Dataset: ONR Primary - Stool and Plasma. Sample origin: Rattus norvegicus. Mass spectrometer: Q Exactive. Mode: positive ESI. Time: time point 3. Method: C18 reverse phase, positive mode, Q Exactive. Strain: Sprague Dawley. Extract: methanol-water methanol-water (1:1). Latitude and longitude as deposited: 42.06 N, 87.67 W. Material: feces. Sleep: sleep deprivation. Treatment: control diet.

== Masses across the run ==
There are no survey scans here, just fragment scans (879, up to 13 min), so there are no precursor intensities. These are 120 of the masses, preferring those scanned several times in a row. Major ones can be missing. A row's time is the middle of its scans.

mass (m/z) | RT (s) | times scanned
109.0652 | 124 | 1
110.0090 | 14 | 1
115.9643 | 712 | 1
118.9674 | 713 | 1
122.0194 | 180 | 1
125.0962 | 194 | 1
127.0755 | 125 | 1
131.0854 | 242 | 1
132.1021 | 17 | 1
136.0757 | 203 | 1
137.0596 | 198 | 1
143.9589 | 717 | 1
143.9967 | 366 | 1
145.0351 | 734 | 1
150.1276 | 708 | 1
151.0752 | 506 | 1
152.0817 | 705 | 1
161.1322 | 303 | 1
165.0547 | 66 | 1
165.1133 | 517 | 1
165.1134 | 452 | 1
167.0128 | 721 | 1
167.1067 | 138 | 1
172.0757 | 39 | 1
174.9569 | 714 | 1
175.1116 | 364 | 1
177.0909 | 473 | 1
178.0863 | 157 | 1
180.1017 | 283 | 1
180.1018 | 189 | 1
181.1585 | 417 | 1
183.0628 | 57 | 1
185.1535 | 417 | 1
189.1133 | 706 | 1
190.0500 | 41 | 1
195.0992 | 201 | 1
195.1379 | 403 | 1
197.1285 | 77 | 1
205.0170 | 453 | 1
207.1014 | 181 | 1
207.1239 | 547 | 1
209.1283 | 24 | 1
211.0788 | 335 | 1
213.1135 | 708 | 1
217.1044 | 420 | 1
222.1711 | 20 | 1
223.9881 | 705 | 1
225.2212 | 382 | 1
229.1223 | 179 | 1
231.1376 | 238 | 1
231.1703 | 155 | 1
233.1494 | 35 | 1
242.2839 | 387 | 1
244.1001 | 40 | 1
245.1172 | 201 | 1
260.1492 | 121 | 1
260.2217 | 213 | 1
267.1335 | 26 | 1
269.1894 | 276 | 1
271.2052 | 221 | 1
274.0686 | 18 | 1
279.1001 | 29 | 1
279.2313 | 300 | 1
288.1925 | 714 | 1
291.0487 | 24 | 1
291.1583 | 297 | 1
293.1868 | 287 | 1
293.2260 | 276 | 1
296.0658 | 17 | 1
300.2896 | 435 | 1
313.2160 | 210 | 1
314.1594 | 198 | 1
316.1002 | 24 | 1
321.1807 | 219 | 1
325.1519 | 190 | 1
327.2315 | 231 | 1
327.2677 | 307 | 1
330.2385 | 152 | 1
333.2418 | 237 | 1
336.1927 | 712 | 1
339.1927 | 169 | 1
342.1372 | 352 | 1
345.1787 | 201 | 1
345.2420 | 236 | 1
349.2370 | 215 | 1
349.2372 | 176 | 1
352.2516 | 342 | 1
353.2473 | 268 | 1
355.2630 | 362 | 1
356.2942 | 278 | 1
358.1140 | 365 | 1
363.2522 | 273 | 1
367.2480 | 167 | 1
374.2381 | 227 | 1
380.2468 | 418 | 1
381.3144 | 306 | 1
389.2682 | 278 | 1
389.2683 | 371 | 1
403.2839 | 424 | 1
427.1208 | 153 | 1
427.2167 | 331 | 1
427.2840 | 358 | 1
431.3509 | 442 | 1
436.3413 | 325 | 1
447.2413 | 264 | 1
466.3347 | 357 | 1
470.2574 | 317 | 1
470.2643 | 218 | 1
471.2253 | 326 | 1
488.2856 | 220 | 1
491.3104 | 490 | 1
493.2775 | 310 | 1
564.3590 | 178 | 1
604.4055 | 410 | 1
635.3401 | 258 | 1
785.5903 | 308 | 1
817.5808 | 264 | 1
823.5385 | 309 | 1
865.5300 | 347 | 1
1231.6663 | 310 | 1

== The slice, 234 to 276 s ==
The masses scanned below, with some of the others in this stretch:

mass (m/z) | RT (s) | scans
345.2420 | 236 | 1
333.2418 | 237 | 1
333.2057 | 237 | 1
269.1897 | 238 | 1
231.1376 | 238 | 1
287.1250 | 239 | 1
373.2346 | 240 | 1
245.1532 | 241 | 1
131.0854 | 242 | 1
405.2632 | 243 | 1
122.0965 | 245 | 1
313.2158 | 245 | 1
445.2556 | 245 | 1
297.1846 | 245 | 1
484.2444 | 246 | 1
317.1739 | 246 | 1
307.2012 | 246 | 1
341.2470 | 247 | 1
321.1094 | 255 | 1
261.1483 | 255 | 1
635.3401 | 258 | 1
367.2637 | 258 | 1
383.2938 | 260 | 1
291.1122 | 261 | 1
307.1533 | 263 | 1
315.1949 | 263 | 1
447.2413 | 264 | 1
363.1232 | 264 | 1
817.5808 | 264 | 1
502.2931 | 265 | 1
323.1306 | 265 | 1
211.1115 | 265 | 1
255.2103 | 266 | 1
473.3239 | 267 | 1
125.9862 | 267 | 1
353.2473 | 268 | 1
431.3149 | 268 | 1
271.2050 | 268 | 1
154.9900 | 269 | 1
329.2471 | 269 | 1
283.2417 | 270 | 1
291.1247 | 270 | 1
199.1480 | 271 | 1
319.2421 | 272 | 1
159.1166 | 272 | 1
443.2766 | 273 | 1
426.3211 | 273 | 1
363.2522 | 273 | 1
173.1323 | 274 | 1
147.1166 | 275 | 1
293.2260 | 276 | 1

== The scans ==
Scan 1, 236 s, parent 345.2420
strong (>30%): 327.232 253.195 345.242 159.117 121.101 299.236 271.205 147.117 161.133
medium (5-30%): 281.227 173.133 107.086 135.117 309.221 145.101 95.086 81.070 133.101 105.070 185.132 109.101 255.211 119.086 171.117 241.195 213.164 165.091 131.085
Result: Ion formula C22H33O3+; adduct and structure open.
Peaks: 345.242 C22H33O3+ (precursor) | 327.232 C22H31O2+ (H2O lost) | 309.221 C22H29O+ (2 H2O lost) | 299.236 C21H31O+ (CH2O2 lost) | 281.227 C21H29+ (CH2O2 + H2O lost) | 271.205 C19H27O+ (C3H6O2 lost) | 255.211 C19H27+ (C3H6O3 lost) | 253.195 C19H25+ (C3H8O3 lost) | 241.195 C18H25+ (C4H8O3 lost) | 213.164 C16H21+ (C6H12O3 lost) | 185.132 C14H17+ (C8H16O3 lost) | 173.133 C13H17+ (C9H16O3 lost) | 171.117 C13H15+ (C9H18O3 lost) | 165.091 C10H13O2+ (C12H20O lost) | 161.133 C12H17+ (C10H16O3 lost) | 159.117 C12H15+ (C10H18O3 lost) | 147.117 C11H15+ (C11H18O3 lost) | 145.101 C11H13+ | 135.117 C10H15+ | 133.101 C10H13+ | 131.085 C10H11+ | 121.101 C9H13+ | 119.086 C9H11+ | 109.101 C8H13+ | 107.086 C8H11+ | 105.070 C8H9+ | 95.086 C7H11+ | 81.070 C6H9+
Chance of each structure: Dinorhyocholic acid, CC(C(=O)O)C1CCC2C3C(O)C(O)C4CC(O)CCC4(C)C3CCC12C as [M+H-2H2O]+: 0.17 | CC1C(=O)OC2CC3C4CCC5CC6OC6CC5(C)C4CCC3(C)C21 as [M+H]+: 0.09 | CC1C(=O)OC2CC3C4CCC5CC(O)C(O)CC5(C)C4CCC3(C)C21 as [M+H-H2O]+: 0.07 | CC(C(=O)O)C1CCC2C3CC(=O)C45CC4CCC5(C)C3CCC12C as [M+H]+: 0.04 | CC1C(=O)OC2CC3C4CCC5CC(=O)CCC5(C)C4CCC3(C)C21 as [M+H]+: 0.04 | not listed: 0.59

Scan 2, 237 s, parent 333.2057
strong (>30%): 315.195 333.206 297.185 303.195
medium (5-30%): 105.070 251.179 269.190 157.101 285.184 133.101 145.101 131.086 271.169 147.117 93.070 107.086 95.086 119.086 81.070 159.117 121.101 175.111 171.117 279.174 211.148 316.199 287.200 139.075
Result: Ion formula C20H29O4+; adduct and structure open.
Peaks: 333.206 C20H29O4+ (precursor) | 315.195 C20H27O3+ (H2O lost) | 303.195 C19H27O3+ (CH2O lost) | 297.185 C20H25O2+ (2 H2O lost) | 287.200 C19H27O2+ (CH2O2 lost) | 285.184 C19H25O2+ (CH4O2 lost) | 279.174 C20H23O+ (3 H2O lost) | 271.169 C18H23O2+ (C2H6O2 lost) | 269.190 C19H25O+ (CH2O2 + H2O lost) | 251.179 C19H23+ | 211.148 C16H19+ (C4H10O4 lost) | 175.111 C12H15O+ (C8H14O3 lost) | 171.117 C13H15+ (C7H14O4 lost) | 159.117 C12H15+ (C8H14O4 lost) | 157.101 C12H13+ (C8H16O4 lost) | 147.117 C11H15+ (C9H14O4 lost) | 145.101 C11H13+ (C9H16O4 lost) | 139.075 C8H11O2+ (C12H18O2 lost) | 133.101 C10H13+ | 131.086 C10H11+ | 121.101 C9H13+ | 119.086 C9H11+ | 107.086 C8H11+ | 105.070 C8H9+ | 95.086 C7H11+ | 93.070 C7H9+ | 81.070 C6H9+

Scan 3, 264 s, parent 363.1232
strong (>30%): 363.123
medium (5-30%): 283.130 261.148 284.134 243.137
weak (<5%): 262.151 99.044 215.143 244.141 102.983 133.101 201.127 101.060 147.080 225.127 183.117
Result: Likely formula C17H24O5S ([M+Na]+, ion C17H24NaO5S+). Another ion of the same compound would help confirm this.
Peaks: 363.123 C17H24NaO5S+ (precursor) | 283.130 C16H20NaO3+ (CH4O2S lost) | 261.148 C16H21O3+ (CH3NaO2S lost) | 243.137 C16H19O2+ | 215.143 C15H19O+ (C2H5NaO4S lost) | 133.101 C10H13+ | 102.983 CH4NaO2S+ | 99.044 C5H7O2+

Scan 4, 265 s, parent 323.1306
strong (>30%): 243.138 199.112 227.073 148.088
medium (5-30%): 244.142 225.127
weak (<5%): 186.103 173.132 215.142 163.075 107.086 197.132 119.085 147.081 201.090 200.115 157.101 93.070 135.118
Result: Candidate ion formulas, none certain: C17H23O4S+, score 0.29. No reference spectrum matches.

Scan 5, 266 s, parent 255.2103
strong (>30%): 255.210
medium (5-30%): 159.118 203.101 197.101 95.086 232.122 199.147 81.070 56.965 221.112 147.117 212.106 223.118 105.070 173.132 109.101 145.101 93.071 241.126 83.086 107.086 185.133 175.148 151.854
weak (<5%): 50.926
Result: Ion formula probably C19H27+. A better scan would help confirm this.
Peaks: 255.210 C19H27+ (precursor) | 199.147 C15H19+ (C4H8 lost) | 185.133 C14H17+ (C5H10 lost) | 175.148 C13H19+ (C6H8 lost) | 173.132 C13H17+ (C6H10 lost) | 159.118 C12H15+ (C7H12 lost) | 147.117 C11H15+ (C8H12 lost) | 145.101 C11H13+ (C8H14 lost) | 109.101 C8H13+ (C11H14 lost) | 107.086 C8H11+ (C11H16 lost) | 105.070 C8H9+ (C11H18 lost) | 95.086 C7H11+ (C12H16 lost) | 93.071 C7H9+ (C12H18 lost) | 83.086 C6H11+ (C13H16 lost) | 81.070 C6H9+ (C13H18 lost)

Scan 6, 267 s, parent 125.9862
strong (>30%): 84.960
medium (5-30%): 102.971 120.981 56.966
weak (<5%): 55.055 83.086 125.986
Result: Likely calcium adduct ion: CaC3H4NO2+.

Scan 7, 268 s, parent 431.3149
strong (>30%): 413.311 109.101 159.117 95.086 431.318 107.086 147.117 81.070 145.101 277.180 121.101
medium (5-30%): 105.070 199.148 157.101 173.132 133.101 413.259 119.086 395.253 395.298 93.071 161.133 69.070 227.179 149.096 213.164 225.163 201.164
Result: Ion formula C27H43O4+; adduct and structure open. Class: Steroids and steroid derivatives.
Peaks: 431.318 C27H43O4+ (precursor) | 277.180 C17H25O3+ (C10H18O lost) | 227.179 C17H23+ | 213.164 C16H21+ | 201.164 C15H21+ | 199.148 C15H19+ | 173.132 C13H17+ | 161.133 C12H17+ | 159.117 C12H15+ | 157.101 C12H13+ | 149.096 C10H13O+ | 147.117 C11H15+ | 145.101 C11H13+ | 133.101 C10H13+ | 121.101 C9H13+ | 119.086 C9H11+ | 109.101 C8H13+ | 107.086 C8H11+ | 105.070 C8H9+ | 95.086 C7H11+ | 93.071 C7H9+ | 81.070 C6H9+ | 69.070 C5H9+

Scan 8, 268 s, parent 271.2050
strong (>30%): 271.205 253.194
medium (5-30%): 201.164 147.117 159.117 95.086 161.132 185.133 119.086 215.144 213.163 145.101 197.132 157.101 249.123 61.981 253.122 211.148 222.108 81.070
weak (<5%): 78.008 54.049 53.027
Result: Ion formula C19H27O+; adduct and structure open. Class: Steroids and steroid derivatives.
Peaks: 271.205 C19H27O+ (precursor) | 215.144 C15H19O+ (C4H8 lost) | 211.148 C16H19+ (C3H8O lost) | 201.164 C15H21+ (C4H6O lost) | 197.132 C15H17+ (C4H10O lost) | 185.133 C14H17+ (C5H10O lost) | 161.132 C12H17+ (C7H10O lost) | 159.117 C12H15+ (C7H12O lost) | 157.101 C12H13+ (C7H14O lost) | 147.117 C11H15+ (C8H12O lost) | 145.101 C11H13+ (C8H14O lost) | 119.086 C9H11+ (C10H16O lost) | 95.086 C7H11+ (C12H16O lost) | 81.070 C6H9+ (C13H18O lost)
Chance of each structure for C19H26O [M+H]+: CC12CCC3C(C=CC4=CCCCC43C)C1CCC2=O: 0.26 | CC12CCC=C1C1=C(CC2)C2(C)CCC(=O)CC2CC1 (in silico): 0.03 | not listed: 0.71

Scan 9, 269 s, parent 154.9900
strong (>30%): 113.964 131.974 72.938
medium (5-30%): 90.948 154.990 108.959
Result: Likely inorganic or metal-containing ion.

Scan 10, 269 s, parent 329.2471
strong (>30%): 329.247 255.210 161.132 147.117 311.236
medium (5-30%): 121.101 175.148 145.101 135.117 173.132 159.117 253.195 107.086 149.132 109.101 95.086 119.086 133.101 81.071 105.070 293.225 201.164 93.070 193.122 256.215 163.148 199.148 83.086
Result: Ion formula C22H33O2+; adduct and structure open.
Peaks: 329.247 C22H33O2+ (precursor) | 311.236 C22H31O+ (H2O lost) | 255.210 C19H27+ (C3H6O2 lost) | 253.195 C19H25+ (C3H8O2 lost) | 201.164 C15H21+ (C7H12O2 lost) | 199.148 C15H19+ (C7H14O2 lost) | 193.122 C12H17O2+ (C10H16 lost) | 175.148 C13H19+ (C9H14O2 lost) | 173.132 C13H17+ (C9H16O2 lost) | 163.148 C12H19+ (C10H14O2 lost) | 161.132 C12H17+ (C10H16O2 lost) | 159.117 C12H15+ (C10H18O2 lost) | 149.132 C11H17+ (C11H16O2 lost) | 147.117 C11H15+ (C11H18O2 lost) | 145.101 C11H13+ (C11H20O2 lost) | 135.117 C10H15+ (C12H18O2 lost) | 133.101 C10H13+ (C12H20O2 lost) | 121.101 C9H13+ | 119.086 C9H11+ | 109.101 C8H13+ | 107.086 C8H11+ | 105.070 C8H9+ | 95.086 C7H11+ | 93.070 C7H9+ | 83.086 C6H11+ | 81.071 C6H9+

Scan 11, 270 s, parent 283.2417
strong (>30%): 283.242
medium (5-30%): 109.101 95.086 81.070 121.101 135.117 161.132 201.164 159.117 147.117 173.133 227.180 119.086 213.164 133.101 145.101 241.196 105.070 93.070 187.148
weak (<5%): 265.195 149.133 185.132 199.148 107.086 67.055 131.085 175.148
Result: Ion formula C21H31+; adduct and structure open.
Peaks: 283.242 C21H31+ (precursor) | 241.196 C18H25+ (C3H6 lost) | 227.180 C17H23+ (C4H8 lost) | 213.164 C16H21+ (C5H10 lost) | 201.164 C15H21+ (C6H10 lost) | 199.148 C15H19+ (C6H12 lost) | 187.148 C14H19+ (C7H12 lost) | 175.148 C13H19+ (C8H12 lost) | 173.133 C13H17+ (C8H14 lost) | 161.132 C12H17+ (C9H14 lost) | 159.117 C12H15+ (C9H16 lost) | 149.133 C11H17+ (C10H14 lost) | 147.117 C11H15+ (C10H16 lost) | 145.101 C11H13+ (C10H18 lost) | 135.117 C10H15+ (C11H16 lost) | 133.101 C10H13+ (C11H18 lost) | 131.085 C10H11+ (C11H20 lost) | 121.101 C9H13+ (C12H18 lost) | 119.086 C9H11+ (C12H20 lost) | 109.101 C8H13+ (C13H18 lost) | 107.086 C8H11+ (C13H20 lost) | 105.070 C8H9+ (C13H22 lost) | 95.086 C7H11+ (C14H20 lost) | 93.070 C7H9+ (C14H22 lost) | 81.070 C6H9+ | 67.055 C5H7+
Chance of each structure for C21H34O2 [M+H-2H2O]+: C=CC1CCC2C3C(O)CC4CC(O)CCC4(C)C3CCC12C: 0.06 | C=CC1CCC2C3CCC4CC(O)CCC4(C)C3CC(O)C12C: 0.06 | not listed: 0.88

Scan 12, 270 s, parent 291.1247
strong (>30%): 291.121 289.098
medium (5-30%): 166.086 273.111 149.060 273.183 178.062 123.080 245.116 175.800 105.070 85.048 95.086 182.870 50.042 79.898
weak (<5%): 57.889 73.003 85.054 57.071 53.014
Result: Fragments with one fitting formula: 123.080 C8H11O+, 105.070 C8H9+. No formula scored well. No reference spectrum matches.

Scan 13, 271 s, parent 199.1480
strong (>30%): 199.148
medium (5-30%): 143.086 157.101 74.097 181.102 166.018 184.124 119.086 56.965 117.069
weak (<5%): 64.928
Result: Ion formula C15H19+; adduct and structure open. A better scan would help confirm this.
Peaks: 199.148 C15H19+ (precursor) | 184.124 C14H16+• | 157.101 C12H13+ (C3H6 lost) | 143.086 C11H11+ (C4H8 lost) | 119.086 C9H11+ (C6H8 lost) | 117.069 C9H9+ (C6H10 lost)

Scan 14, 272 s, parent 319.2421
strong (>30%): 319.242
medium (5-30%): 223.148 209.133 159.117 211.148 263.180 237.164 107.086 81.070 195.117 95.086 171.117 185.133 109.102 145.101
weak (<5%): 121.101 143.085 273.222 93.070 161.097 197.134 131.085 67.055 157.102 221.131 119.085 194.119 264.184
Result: Ion formula probably C24H31+.
Peaks: 319.242 C24H31+ (precursor) | 263.180 C20H23+ (C4H8 lost) | 237.164 C18H21+ (C6H10 lost) | 223.148 C17H19+ (C7H12 lost) | 211.148 C16H19+ (C8H12 lost) | 209.133 C16H17+ (C8H14 lost) | 195.117 C15H15+ (C9H16 lost) | 185.133 C14H17+ (C10H14 lost) | 171.117 C13H15+ (C11H16 lost) | 159.117 C12H15+ (C12H16 lost) | 157.102 C12H13+ (C12H18 lost) | 145.101 C11H13+ (C13H18 lost) | 143.085 C11H11+ (C13H20 lost) | 131.085 C10H11+ (C14H20 lost) | 121.101 C9H13+ (C15H18 lost) | 119.085 C9H11+ | 109.102 C8H13+ | 107.086 C8H11+ | 95.086 C7H11+ | 93.070 C7H9+ | 81.070 C6H9+ | 67.055 C5H7+

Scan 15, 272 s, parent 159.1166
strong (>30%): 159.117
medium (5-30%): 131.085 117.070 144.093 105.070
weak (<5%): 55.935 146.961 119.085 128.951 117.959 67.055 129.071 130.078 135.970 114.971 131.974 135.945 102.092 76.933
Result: Ion formula C12H15+; adduct and structure open.
Peaks: 159.117 C12H15+ (precursor) | 144.093 C11H12+• | 131.085 C10H11+ (C2H4 lost) | 129.071 C10H9+ (C2H6 lost) | 119.085 C9H11+ (C3H4 lost) | 117.070 C9H9+ (C3H6 lost) | 105.070 C8H9+ (C4H6 lost) | 67.055 C5H7+ (C7H8 lost)
Chance of each structure for C12H16O [M+H-H2O]+: 4,6-dimethyl-1,2,3,4-tetrahydronaphthalen-1-ol, Cc1ccc2c(c1)C(C)CCC2O: 0.09 | 1,6-dimethyl-3,4-dihydro-2H-naphthalen-1-ol, Cc1ccc2c(c1)CCCC2(C)O: 0.09 | 4,5-dimethyl-1,2,3,4-tetrahydronaphthalen-1-ol, Cc1cccc2c1C(C)CCC2O: 0.05 | 2,2,5-trimethyl-1,3-dihydroinden-1-ol, Cc1ccc2c(c1)CC(C)(C)C2O: 0.03 | not listed: 0.74

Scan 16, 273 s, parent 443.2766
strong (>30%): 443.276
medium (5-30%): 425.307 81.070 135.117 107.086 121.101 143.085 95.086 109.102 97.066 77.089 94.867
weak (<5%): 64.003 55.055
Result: Ion formula probably C25H40NaO5+. A better scan would help confirm this.
Peaks: 443.276 C25H40NaO5+ (precursor) | 143.085 C11H11+ | 135.117 C10H15+ | 121.101 C9H13+ | 109.102 C8H13+ | 107.086 C8H11+ | 97.066 C6H9O+ | 95.086 C7H11+ | 81.070 C6H9+ | 55.055 C4H7+

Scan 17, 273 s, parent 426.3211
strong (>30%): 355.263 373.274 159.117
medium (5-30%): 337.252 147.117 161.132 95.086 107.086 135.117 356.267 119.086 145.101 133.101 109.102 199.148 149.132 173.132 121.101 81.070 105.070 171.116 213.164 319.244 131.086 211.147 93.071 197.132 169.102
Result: Likely Muricholic acid, CC(CCC(=O)O)C1CCC2C3C(O)C(O)C4CC(O)CCC4(C)C3CCC12C (C24H40O5, [M+NH4]+). Class: Steroids and steroid derivatives.
Peaks: 373.274 C24H37O3+ (2 H2O + NH3 lost) | 355.263 C24H35O2+ | 337.252 C24H33O+ | 213.164 C16H21+ | 199.148 C15H19+ | 197.132 C15H17+ | 173.132 C13H17+ | 171.116 C13H15+ | 169.102 C13H13+ | 161.132 C12H17+ | 159.117 C12H15+ | 149.132 C11H17+ | 147.117 C11H15+ | 145.101 C11H13+ | 135.117 C10H15+ | 133.101 C10H13+ | 131.086 C10H11+ | 121.101 C9H13+ | 119.086 C9H11+ | 109.102 C8H13+ | 107.086 C8H11+ | 105.070 C8H9+ | 95.086 C7H11+ | 93.071 C7H9+ | 81.070 C6H9+
Chance of each structure for C24H40O5 [M+NH4]+: Muricholic acid, CC(CCC(=O)O)C1CCC2C3C(O)C(O)C4CC(O)CCC4(C)C3CCC12C: 0.72 | CC(CCC(=O)O)C1CCC2C3C(O)CC4CC(O)CCC4(C)C3C(O)CC12C: 0.05 | not listed: 0.23

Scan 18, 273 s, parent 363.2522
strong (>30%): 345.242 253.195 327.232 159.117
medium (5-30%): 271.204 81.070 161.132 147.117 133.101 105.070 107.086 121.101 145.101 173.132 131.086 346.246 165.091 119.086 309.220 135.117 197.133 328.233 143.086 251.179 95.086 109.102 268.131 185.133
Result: Likely formula C22H34O4 ([M+H]+, ion C22H35O4+). Class: Steroids and steroid derivatives.
Peaks: 345.242 C22H33O3+ (H2O lost) | 327.232 C22H31O2+ (2 H2O lost) | 253.195 C19H25+ | 251.179 C19H23+ | 197.133 C15H17+ | 185.133 C14H17+ (C8H18O4 lost) | 173.132 C13H17+ (C9H18O4 lost) | 165.091 C10H13O2+ (C12H22O2 lost) | 161.132 C12H17+ | 159.117 C12H15+ | 147.117 C11H15+ | 145.101 C11H13+ | 143.086 C11H11+ | 135.117 C10H15+ | 133.101 C10H13+ | 131.086 C10H11+ | 121.101 C9H13+ | 119.086 C9H11+ | 109.102 C8H13+ | 107.086 C8H11+ | 105.070 C8H9+ | 95.086 C7H11+ | 81.070 C6H9+
Chance of each structure: Dinorhyocholic acid, CC(C(=O)O)C1CCC2C3C(O)C(O)C4CC(O)CCC4(C)C3CCC12C as [M+H-H2O]+: 0.12 | CC1C(=O)OC2CC3C4CCC5CC(O)C(O)CC5(C)C4CCC3(C)C21 as [M+H]+: 0.09 | CC(C(=O)O)C1CCC2C3CCC4CC(O)CCC4(C)C3C(=O)CC12C as [M+H]+: 0.08 | Dinoravicholic acid, CC(C(=O)O)C1C(O)CC2C3C(O)CC4CC(O)CCC4(C)C3CCC21C as [M+H-H2O]+: 0.07 | not listed: 0.64

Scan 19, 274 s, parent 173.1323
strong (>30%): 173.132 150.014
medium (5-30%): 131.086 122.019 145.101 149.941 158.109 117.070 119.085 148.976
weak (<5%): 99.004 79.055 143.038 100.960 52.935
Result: Ion formula C13H17+; adduct and structure open. A better scan would help confirm this.

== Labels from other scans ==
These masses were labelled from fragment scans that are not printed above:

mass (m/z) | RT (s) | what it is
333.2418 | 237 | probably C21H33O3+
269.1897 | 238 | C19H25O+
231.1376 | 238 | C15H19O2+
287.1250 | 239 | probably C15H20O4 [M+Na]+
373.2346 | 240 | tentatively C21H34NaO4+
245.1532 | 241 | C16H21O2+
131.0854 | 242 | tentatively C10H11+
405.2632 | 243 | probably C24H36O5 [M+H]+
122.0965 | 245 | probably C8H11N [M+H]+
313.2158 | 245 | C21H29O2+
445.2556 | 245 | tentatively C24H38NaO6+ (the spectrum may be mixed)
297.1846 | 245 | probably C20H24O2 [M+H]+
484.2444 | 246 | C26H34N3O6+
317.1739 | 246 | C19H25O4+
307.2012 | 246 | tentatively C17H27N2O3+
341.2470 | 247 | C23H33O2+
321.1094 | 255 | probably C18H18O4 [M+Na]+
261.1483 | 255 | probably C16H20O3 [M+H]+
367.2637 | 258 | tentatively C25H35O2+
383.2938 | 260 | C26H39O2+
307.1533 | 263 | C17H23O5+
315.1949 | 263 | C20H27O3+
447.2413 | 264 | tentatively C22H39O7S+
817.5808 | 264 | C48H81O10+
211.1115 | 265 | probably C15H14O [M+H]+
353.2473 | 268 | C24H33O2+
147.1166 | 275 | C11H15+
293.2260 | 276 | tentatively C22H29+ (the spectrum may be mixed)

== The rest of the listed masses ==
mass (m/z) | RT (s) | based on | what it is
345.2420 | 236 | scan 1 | C22H33O3+
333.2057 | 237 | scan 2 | C20H29O4+
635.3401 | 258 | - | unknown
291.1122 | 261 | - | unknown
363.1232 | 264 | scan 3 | probably C17H24O5S [M+Na]+
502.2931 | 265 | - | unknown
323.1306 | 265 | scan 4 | unknown
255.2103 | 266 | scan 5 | tentatively C19H27+
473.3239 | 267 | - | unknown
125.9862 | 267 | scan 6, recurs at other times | probably a calcium adduct ion (perhaps background, or a peak's tail)
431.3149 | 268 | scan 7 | C27H43O4+
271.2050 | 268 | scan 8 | C19H27O+
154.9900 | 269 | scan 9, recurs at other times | probably an inorganic or metal-containing ion (perhaps background, or a peak's tail)
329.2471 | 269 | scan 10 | C22H33O2+
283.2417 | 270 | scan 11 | C21H31+
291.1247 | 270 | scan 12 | unknown
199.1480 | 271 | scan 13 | probably C15H19+
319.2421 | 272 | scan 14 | tentatively C24H31+
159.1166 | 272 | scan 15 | C12H15+
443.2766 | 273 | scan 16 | tentatively C25H40NaO5+
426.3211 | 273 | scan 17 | likely Muricholic acid, C24H40O5 [M+NH4]+
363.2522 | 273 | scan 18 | probably C22H34O4 [M+H]+
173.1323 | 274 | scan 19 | probably C13H17+